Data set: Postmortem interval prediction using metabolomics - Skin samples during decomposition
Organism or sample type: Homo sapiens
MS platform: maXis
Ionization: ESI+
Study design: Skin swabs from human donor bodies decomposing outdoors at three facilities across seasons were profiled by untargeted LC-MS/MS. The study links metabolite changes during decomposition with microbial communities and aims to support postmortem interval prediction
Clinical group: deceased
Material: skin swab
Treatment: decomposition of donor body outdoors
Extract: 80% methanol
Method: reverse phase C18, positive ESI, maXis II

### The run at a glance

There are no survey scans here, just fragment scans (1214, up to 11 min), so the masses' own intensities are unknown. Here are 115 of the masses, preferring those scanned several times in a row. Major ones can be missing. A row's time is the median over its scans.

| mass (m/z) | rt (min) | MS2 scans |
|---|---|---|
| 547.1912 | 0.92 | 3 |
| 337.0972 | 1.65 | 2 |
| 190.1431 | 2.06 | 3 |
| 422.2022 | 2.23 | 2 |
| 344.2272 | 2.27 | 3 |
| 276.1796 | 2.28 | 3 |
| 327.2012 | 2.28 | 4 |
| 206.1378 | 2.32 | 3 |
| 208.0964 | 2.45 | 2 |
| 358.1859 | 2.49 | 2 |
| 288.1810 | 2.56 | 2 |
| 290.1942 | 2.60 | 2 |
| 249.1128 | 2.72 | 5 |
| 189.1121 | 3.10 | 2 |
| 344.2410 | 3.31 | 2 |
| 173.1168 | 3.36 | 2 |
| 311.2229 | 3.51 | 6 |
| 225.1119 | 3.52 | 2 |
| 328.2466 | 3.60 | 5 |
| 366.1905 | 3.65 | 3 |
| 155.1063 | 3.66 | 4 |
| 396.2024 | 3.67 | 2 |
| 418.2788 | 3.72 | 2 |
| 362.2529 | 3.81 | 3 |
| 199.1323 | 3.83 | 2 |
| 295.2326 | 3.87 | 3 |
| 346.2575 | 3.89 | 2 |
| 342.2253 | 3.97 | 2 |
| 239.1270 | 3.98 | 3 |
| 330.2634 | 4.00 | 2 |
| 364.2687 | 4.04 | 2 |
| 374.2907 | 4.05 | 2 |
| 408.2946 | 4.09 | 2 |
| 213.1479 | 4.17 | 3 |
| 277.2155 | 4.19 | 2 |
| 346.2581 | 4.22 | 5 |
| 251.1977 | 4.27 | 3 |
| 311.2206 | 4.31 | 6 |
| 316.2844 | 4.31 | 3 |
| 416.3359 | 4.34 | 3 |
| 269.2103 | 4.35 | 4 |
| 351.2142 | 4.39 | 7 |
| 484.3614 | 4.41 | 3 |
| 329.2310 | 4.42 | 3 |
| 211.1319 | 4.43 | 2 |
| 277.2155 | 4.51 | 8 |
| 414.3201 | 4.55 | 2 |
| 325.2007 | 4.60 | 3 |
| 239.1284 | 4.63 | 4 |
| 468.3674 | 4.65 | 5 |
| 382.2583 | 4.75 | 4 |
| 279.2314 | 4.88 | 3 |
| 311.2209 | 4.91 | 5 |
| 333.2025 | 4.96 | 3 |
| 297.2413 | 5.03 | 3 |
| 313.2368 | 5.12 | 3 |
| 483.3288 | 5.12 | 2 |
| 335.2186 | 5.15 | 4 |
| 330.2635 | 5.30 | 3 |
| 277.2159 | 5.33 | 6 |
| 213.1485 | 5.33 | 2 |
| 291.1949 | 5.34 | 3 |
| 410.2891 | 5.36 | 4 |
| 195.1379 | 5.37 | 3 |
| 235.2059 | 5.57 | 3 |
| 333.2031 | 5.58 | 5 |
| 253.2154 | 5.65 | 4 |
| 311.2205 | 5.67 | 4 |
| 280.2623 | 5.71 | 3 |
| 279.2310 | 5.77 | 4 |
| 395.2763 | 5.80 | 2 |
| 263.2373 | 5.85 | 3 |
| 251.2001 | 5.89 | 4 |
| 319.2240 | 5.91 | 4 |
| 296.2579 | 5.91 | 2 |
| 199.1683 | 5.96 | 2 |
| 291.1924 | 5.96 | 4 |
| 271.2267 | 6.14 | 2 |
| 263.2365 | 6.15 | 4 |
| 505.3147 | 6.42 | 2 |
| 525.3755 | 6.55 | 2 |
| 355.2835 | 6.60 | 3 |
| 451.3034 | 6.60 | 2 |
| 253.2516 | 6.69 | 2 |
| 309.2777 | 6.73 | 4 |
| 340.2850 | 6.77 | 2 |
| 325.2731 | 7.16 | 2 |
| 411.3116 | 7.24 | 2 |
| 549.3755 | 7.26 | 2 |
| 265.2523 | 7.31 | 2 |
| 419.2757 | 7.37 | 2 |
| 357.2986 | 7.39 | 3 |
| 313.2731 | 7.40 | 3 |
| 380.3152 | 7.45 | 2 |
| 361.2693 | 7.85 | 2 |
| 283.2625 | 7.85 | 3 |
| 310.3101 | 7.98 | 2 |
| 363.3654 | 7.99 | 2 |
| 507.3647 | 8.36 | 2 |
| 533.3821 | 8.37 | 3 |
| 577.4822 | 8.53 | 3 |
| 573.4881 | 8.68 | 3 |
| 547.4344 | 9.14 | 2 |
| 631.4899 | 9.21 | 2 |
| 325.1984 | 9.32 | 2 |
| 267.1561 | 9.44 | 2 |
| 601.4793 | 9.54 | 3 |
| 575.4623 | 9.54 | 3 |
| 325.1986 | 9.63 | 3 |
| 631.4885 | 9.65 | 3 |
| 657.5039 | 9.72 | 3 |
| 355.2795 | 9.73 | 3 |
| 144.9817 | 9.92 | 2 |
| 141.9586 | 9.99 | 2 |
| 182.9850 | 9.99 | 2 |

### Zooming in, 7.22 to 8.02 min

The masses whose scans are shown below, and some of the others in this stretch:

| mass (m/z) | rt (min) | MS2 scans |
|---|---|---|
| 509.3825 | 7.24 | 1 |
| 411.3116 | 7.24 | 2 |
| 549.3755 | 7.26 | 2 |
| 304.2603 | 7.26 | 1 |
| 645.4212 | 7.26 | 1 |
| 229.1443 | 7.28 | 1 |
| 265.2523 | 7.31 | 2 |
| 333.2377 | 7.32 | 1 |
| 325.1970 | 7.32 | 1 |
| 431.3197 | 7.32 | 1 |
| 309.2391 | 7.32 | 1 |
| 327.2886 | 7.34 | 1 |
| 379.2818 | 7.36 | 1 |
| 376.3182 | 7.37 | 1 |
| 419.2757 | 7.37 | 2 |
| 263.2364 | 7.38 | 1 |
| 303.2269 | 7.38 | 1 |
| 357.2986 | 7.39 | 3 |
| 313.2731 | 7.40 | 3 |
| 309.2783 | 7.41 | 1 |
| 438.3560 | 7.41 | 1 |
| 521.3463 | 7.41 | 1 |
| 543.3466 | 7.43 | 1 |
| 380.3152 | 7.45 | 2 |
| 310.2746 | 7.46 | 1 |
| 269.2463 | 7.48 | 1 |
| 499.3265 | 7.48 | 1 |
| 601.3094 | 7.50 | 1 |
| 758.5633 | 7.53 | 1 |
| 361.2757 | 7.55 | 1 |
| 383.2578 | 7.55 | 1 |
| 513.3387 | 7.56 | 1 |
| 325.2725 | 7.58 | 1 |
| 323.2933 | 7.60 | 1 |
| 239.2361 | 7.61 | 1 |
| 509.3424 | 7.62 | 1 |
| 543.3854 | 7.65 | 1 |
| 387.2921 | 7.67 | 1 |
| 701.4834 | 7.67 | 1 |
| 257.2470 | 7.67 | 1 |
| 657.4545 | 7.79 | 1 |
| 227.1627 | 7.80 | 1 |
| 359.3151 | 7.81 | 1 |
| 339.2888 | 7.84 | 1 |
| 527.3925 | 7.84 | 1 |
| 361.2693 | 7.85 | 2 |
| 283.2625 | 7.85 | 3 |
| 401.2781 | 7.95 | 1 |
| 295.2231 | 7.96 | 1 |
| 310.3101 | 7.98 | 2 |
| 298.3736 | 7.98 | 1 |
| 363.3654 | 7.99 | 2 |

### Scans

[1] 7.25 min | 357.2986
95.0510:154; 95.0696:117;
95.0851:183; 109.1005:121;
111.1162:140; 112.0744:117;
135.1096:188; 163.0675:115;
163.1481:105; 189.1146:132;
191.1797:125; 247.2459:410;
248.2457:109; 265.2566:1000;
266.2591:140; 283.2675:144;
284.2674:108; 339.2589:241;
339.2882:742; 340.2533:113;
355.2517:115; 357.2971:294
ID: The ion is C21H41O4+. Much of the strong signal is not assigned to this ion.

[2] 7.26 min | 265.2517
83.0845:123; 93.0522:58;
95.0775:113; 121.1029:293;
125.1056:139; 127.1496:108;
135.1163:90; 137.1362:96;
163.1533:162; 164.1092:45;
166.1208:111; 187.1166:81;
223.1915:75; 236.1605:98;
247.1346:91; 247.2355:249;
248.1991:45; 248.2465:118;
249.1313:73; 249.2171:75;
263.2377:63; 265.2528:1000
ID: The ion is C18H33O+. This scan alone may not settle the call.

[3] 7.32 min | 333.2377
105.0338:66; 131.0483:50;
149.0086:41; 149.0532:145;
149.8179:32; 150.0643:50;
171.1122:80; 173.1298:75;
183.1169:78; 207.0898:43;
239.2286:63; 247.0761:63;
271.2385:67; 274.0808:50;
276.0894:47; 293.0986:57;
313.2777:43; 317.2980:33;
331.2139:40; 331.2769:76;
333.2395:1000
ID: Ion formula probably C19H34NaO3+. Another ion of the same compound would help confirm this.

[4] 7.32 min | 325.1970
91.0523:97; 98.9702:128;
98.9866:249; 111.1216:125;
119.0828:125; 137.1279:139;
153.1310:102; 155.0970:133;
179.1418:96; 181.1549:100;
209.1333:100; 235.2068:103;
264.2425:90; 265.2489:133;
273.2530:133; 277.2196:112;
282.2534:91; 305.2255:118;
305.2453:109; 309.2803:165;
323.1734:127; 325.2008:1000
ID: Ion formula probably C16H30NaO5+. Another ion of the same compound would help confirm this.

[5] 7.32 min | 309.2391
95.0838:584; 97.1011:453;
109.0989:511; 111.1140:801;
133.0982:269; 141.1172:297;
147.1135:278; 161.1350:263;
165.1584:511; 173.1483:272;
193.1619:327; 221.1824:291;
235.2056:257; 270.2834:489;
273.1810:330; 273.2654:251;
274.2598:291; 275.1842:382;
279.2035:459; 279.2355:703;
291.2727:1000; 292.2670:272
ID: Ion formula probably C19H33O3+. This scan alone may not settle the call. Much of the strong signal is not assigned to this ion.

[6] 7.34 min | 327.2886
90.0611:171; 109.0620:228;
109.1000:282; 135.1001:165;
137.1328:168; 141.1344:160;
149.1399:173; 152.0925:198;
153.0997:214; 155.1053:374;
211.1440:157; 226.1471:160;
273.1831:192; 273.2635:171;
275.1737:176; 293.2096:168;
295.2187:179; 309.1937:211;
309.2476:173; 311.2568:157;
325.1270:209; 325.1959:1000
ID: Small ions: 149.1399 C5H17N4O+, 135.1001 C6H15O3+.

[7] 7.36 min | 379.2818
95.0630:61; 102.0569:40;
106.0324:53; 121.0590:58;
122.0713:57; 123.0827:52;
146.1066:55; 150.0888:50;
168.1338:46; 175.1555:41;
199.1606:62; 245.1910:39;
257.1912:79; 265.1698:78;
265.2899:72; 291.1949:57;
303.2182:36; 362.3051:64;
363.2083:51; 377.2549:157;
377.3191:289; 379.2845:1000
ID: The ion is C21H40NaO4+. Another ion of the same compound would help confirm this.

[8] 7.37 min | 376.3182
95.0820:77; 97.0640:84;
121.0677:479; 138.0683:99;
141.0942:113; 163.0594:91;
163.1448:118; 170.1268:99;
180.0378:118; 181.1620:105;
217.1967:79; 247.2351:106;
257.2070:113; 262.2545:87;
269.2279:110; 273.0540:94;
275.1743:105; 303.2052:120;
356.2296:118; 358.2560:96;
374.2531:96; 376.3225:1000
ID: The ion is C24H42NO2+. This scan alone may not settle the call. Much of the strong signal is not assigned to this ion.

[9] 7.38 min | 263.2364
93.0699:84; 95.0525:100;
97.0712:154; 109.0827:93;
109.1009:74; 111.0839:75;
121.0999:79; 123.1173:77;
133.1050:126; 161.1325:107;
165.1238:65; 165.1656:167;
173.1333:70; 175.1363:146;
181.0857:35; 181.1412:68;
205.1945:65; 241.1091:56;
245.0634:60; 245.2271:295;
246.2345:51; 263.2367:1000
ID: The ion is C18H31O+.

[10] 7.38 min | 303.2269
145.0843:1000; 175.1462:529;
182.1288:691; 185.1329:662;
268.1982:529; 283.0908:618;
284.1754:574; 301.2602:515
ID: The ion is C18H32NaO2+. Another ion of the same compound would help confirm this.

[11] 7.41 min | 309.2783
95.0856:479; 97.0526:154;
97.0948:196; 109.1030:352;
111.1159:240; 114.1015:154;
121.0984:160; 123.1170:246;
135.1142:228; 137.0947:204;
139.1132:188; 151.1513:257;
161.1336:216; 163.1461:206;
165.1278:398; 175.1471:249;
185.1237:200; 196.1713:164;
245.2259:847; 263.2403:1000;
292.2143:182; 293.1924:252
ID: The ion is C20H37O2+. Much of the strong signal is not assigned to this ion.

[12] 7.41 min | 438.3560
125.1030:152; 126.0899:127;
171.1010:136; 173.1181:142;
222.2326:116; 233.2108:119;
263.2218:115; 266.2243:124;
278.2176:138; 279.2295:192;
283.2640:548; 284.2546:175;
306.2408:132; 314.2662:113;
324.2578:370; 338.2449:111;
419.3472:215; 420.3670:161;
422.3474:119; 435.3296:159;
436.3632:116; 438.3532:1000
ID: Unassigned.

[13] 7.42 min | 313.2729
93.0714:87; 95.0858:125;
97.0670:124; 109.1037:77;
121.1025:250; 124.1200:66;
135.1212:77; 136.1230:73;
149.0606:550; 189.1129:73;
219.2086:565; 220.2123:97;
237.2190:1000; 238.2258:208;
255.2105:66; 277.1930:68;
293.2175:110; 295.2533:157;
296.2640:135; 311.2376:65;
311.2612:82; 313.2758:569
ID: Ion C19H37O3+, likely [M+H]+ of C19H36O3; structure open. Estimated probability 0.83.
Assigned peaks:
- m/z 313.2758 C19H37O3+ precursor
- m/z 237.2190 C16H29O+
- m/z 219.2086 C16H27+
- m/z 121.1025 C9H13+
- m/z 95.0858 C7H11+
- m/z 93.0714 C7H9+
Chance of each structure for C19H36O3 [M+H]+:
- 0.21 3-hydroxypropyl (Z)-hexadec-9-enoate, CCCCCCC=CCCCCCCCC(=O)OCCCO
- 0.79 something else

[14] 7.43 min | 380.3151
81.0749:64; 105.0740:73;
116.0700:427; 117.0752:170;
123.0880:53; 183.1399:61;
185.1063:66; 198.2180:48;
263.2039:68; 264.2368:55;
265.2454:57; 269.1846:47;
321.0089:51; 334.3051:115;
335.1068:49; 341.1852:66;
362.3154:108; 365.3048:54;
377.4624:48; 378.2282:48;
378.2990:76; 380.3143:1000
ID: The ion is C23H42NO3+.

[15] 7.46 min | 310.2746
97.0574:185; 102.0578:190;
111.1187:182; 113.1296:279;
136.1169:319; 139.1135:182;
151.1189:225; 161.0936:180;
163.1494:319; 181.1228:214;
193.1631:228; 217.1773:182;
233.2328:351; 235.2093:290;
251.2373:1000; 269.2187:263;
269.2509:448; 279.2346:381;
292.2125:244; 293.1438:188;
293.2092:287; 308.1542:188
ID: Ion formula probably C19H36NO2+. Much of the strong signal is not assigned to this ion.

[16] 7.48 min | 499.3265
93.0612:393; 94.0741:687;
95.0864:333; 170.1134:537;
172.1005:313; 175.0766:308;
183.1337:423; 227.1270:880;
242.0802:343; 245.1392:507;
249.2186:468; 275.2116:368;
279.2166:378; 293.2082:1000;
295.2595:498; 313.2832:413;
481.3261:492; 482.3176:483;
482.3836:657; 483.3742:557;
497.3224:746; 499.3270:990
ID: Small ions: 95.0864 C7H11+.

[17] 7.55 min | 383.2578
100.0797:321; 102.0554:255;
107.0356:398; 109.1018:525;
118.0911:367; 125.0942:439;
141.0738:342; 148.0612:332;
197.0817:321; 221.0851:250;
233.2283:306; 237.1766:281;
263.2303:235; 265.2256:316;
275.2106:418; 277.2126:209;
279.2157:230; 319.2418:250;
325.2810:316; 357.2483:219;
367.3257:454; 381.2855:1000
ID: Losses from the precursor: CH2O2 + H2O to 319.2418. Small ions: 109.1018 C8H13+, 102.0554 C4H8NO2+.

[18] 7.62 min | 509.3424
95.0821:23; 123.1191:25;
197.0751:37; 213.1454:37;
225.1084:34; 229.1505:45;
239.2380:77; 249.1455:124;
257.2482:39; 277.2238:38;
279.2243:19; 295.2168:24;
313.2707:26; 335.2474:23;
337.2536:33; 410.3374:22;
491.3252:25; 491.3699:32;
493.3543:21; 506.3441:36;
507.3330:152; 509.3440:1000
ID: No confident match or formula.

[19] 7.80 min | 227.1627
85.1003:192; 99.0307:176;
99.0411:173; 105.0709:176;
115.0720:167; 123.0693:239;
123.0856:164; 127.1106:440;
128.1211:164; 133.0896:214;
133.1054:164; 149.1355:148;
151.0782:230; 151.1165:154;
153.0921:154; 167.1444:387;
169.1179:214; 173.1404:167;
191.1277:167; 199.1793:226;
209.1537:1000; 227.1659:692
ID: Ion formula probably C13H23O3+.

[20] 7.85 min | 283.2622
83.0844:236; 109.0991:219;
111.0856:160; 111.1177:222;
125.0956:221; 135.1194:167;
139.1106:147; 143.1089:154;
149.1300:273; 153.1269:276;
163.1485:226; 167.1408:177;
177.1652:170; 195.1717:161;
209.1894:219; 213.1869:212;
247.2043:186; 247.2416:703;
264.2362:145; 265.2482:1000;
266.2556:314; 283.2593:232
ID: The ion is C18H35O2+.

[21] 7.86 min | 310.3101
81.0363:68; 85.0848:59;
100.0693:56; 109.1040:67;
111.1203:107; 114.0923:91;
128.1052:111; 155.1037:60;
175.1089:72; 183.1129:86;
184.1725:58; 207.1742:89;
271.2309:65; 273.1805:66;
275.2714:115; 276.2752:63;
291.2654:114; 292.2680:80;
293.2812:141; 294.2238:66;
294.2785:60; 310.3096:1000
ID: Ion formula probably C20H40NO+.

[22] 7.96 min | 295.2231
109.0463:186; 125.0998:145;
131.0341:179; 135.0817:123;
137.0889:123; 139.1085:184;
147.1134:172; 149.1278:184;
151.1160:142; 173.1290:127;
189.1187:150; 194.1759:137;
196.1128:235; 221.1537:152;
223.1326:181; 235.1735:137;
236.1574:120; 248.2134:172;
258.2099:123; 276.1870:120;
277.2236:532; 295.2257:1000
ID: Ion formula probably C18H31O3+. This scan alone may not settle the call. Much of the strong signal is not assigned to this ion.

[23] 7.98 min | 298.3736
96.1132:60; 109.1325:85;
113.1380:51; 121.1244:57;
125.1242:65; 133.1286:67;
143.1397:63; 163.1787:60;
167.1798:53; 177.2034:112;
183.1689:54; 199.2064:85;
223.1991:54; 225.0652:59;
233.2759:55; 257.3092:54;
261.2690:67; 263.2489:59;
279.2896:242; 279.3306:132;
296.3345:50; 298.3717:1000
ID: No annotation.

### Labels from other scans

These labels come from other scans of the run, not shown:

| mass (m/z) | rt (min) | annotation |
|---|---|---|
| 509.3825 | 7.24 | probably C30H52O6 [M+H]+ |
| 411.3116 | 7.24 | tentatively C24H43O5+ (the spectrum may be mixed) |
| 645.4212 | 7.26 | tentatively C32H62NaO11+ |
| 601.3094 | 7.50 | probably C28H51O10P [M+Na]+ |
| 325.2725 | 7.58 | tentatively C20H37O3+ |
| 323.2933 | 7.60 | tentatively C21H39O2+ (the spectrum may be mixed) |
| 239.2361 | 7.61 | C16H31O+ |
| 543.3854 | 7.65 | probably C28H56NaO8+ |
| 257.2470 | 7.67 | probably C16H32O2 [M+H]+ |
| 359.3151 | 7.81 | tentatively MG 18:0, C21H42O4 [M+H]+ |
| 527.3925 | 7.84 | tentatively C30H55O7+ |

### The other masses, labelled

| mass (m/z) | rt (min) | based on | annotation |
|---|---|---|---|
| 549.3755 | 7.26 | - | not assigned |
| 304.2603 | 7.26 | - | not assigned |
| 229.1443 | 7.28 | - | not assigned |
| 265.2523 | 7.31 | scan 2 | probably C18H33O+ |
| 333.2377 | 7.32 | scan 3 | tentatively C19H34NaO3+ |
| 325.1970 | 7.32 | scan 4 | tentatively C16H30NaO5+ |
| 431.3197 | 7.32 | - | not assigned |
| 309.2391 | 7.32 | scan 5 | tentatively C19H33O3+ (the spectrum may be mixed) |
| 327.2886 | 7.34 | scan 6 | not assigned |
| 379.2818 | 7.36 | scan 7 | probably C21H40NaO4+ |
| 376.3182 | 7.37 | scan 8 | probably C24H42NO2+ (the spectrum may be mixed) |
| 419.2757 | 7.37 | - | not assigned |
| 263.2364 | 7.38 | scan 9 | probably C18H31O+ |
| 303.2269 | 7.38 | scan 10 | probably C18H32NaO2+ |
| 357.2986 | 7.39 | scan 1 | probably C21H41O4+ (the spectrum may be mixed) |
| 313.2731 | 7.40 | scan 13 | probably C19H36O3 [M+H]+ |
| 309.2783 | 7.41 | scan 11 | probably C20H37O2+ (the spectrum may be mixed) |
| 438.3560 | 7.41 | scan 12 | not assigned |
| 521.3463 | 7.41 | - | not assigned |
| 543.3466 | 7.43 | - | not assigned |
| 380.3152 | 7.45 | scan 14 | probably C23H42NO3+ |
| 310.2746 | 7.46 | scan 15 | tentatively C19H36NO2+ (the spectrum may be mixed) |
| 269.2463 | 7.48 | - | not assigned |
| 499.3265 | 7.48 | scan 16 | not assigned |
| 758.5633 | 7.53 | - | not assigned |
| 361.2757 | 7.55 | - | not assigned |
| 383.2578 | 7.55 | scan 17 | not assigned |
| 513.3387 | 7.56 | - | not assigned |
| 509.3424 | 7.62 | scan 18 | not assigned |
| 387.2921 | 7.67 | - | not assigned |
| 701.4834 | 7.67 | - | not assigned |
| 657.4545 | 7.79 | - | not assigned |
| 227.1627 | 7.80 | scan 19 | tentatively C13H23O3+ |
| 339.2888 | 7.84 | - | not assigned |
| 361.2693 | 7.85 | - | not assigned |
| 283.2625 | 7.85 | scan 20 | probably C18H35O2+ |
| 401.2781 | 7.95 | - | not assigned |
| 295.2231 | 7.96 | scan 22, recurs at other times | tentatively C18H31O3+ (the spectrum may be mixed) (perhaps background, or a peak's tail) |
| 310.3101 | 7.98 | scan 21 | tentatively C20H40NO+ |
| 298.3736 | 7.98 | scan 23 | not assigned |
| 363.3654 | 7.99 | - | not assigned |